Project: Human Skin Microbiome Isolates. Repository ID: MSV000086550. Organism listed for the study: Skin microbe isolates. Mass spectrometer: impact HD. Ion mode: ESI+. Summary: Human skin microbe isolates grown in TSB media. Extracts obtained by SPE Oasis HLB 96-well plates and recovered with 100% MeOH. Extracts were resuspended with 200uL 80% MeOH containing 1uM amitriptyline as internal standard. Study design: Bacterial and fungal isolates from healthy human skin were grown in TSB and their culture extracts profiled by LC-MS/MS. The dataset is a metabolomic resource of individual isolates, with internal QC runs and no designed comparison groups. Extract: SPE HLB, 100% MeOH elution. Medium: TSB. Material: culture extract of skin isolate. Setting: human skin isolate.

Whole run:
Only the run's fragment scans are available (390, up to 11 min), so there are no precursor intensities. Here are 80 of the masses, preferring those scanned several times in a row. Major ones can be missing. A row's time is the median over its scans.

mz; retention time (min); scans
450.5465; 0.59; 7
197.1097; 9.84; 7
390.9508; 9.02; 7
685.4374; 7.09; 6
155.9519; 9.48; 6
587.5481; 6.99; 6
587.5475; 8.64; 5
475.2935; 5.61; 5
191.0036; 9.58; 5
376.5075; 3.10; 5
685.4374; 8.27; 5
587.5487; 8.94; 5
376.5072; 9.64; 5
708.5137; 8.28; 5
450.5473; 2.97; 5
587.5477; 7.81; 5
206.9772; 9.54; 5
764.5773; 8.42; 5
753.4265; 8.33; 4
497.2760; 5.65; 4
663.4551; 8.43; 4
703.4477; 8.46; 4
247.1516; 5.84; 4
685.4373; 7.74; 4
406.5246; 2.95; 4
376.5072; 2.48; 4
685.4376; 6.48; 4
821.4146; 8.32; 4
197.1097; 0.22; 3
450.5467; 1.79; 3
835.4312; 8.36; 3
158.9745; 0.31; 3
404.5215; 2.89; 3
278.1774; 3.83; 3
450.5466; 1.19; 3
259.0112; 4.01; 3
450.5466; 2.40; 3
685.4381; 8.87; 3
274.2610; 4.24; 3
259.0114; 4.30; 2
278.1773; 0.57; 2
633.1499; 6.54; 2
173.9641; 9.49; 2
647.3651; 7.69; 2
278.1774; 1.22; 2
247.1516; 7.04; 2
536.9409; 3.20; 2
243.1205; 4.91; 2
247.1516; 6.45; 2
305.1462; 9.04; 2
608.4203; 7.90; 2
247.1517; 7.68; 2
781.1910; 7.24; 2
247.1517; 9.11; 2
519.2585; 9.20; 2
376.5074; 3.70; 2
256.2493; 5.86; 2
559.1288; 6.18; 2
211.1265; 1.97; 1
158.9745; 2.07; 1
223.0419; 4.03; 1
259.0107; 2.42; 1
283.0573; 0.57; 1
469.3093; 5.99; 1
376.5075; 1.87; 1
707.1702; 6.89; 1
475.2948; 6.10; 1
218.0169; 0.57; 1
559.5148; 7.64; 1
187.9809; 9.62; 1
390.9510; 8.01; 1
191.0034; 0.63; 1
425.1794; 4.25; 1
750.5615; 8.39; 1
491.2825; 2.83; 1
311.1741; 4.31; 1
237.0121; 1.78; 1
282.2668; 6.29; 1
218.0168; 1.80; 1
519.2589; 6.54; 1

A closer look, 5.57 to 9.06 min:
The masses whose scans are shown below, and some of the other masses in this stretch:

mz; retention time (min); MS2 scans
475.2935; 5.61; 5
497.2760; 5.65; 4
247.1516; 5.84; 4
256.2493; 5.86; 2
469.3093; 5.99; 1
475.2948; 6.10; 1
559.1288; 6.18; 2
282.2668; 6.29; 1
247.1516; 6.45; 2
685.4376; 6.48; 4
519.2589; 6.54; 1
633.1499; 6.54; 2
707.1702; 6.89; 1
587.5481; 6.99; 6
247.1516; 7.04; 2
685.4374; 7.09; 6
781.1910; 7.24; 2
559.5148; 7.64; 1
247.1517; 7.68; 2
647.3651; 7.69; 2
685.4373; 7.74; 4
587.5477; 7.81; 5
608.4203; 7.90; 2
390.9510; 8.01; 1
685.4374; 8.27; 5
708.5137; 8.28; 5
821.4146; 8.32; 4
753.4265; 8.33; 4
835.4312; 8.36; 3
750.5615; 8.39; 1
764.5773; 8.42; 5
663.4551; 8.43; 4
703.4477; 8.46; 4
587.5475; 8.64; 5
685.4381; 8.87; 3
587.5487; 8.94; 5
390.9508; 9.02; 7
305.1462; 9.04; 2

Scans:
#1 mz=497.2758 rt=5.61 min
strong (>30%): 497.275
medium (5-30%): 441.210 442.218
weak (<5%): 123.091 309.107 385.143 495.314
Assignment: Tentative composition C26H34N8NaO+. A better scan would help confirm this.

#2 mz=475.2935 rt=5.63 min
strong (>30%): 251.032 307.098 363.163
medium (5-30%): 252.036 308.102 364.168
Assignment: Tentative composition C26H35N8O+. Another ion of the same compound would help confirm this. Much of the strong signal is not assigned to this ion.

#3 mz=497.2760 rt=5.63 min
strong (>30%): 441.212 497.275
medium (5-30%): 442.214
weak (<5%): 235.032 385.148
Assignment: Tentative composition C26H34N8NaO+. A better scan would help confirm this.
Peak formulas, by exact mass:
  m/z 385.148 C18H18N8NaO+
  m/z 441.212 C22H26N8NaO+
  m/z 497.275 precursor

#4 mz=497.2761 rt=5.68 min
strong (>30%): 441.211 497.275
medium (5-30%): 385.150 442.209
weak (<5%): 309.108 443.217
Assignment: Tentative composition C26H34N8NaO+. A better scan would help confirm this.
Peak formulas, by exact mass:
  m/z 385.150 C18H18N8NaO+
  m/z 441.211 C22H26N8NaO+
  m/z 497.275 precursor

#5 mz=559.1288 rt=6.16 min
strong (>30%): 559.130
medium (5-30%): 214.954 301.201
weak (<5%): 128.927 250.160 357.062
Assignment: Tentative composition C26H25ClN6NaO3S+. A better scan would help confirm this.

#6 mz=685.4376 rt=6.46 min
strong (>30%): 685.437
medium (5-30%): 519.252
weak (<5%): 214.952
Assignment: The ion is C42H63NaO4P+. Another ion of the same compound would help confirm this.

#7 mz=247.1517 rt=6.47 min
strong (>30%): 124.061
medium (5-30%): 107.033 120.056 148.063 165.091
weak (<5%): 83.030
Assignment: Not annotated.

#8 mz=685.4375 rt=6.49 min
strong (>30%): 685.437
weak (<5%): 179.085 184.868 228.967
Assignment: Tentative composition C42H63NaO4P+. A better scan would help confirm this.
Peak formulas, by exact mass:
  m/z 179.085 C14H11+
  m/z 685.437 precursor

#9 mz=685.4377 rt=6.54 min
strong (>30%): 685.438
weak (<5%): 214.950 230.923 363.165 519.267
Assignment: Tentative composition C42H63NaO4P+. A better scan would help confirm this.

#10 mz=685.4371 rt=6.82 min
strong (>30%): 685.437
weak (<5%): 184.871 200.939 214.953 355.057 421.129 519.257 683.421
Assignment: The ion is C42H63NaO4P+. Another ion of the same compound would help confirm this.

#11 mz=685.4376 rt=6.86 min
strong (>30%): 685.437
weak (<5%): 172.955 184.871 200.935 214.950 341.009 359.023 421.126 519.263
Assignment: The ion is C42H63NaO4P+. Another ion of the same compound would help confirm this.

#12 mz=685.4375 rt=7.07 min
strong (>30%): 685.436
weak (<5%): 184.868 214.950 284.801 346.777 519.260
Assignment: The ion is C42H63NaO4P+. Another ion of the same compound would help confirm this.

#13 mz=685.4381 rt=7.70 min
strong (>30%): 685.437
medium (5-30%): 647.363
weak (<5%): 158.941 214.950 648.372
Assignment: Tentative composition C42H63NaO4P+. Another ion of the same compound would help confirm this.

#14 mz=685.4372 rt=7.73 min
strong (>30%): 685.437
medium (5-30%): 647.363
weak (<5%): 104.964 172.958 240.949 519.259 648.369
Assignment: Tentative composition C42H63NaO4P+. Another ion of the same compound would help confirm this.

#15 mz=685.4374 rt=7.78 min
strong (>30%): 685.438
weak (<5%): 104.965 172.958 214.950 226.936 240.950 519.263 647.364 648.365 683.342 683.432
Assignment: Tentative composition C42H63NaO4P+. Another ion of the same compound would help confirm this.

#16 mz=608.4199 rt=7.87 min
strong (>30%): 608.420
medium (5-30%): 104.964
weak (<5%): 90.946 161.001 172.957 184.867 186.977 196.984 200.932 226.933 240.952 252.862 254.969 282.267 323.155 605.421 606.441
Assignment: Tentative composition C31H64NO6P2+. A better scan would help confirm this.

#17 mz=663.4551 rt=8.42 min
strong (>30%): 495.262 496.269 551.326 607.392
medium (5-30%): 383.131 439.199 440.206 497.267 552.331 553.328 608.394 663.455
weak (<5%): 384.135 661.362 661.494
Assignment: The ion is C42H64O4P+. A better scan would help confirm this.

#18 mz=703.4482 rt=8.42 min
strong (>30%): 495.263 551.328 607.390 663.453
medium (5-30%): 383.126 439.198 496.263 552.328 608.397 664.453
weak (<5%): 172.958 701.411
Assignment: Tentative composition C42H65NaO5P+.
Peak formulas, by exact mass:
  m/z 495.263 C28H41NaO4P+

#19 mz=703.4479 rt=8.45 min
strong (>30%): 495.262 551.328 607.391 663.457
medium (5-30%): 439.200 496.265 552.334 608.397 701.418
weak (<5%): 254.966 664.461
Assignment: Tentative composition C42H65NaO5P+.
Peak formulas, by exact mass:
  m/z 439.200 C24H33NaO4P+
  m/z 495.262 C28H41NaO4P+
  m/z 607.391 C38H56O4P+

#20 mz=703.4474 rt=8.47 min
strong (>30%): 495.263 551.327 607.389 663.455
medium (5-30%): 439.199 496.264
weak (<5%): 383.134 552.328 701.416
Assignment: Tentative composition C42H65NaO5P+.
Peak formulas, by exact mass:
  m/z 495.263 C28H41NaO4P+
  m/z 663.455 C42H64O4P+

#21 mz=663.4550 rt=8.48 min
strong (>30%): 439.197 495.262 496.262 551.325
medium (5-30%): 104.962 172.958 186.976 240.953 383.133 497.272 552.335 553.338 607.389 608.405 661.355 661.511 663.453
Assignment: The ion is C42H64O4P+. A better scan would help confirm this.

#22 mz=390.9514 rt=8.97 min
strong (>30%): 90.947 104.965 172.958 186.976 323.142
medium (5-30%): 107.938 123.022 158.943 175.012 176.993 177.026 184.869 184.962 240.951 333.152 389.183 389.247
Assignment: Reads as inorganic or metal-containing ion.

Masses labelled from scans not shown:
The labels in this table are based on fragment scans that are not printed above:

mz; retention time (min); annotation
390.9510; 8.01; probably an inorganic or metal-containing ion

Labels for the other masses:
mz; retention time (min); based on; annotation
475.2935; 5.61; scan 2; tentatively C26H35N8O+ (the spectrum may be mixed)
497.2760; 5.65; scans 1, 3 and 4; tentatively C26H34N8NaO+
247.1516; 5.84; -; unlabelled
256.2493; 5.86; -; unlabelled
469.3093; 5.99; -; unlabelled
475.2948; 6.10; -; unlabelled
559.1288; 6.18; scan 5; tentatively C26H25ClN6NaO3S+
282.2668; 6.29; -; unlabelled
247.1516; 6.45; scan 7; unlabelled
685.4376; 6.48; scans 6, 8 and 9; probably C42H63NaO4P+
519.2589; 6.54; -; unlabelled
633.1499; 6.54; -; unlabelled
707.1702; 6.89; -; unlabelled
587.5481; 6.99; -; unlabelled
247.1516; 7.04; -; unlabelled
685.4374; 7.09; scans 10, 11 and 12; probably C42H63NaO4P+
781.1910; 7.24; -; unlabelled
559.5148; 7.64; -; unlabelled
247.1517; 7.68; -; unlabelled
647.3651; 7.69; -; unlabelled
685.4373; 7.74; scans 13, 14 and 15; tentatively C42H63NaO4P+
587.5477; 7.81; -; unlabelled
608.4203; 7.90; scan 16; tentatively C31H64NO6P2+
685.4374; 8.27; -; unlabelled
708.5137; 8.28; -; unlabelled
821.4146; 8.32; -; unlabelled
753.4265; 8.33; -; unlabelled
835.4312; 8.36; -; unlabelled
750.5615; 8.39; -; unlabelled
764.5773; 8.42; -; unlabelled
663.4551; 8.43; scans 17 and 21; probably C42H64O4P+
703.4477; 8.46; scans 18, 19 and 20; tentatively C42H65NaO5P+
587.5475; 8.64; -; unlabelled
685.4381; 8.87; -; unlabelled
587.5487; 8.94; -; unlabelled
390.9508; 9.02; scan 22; probably an inorganic or metal-containing ion
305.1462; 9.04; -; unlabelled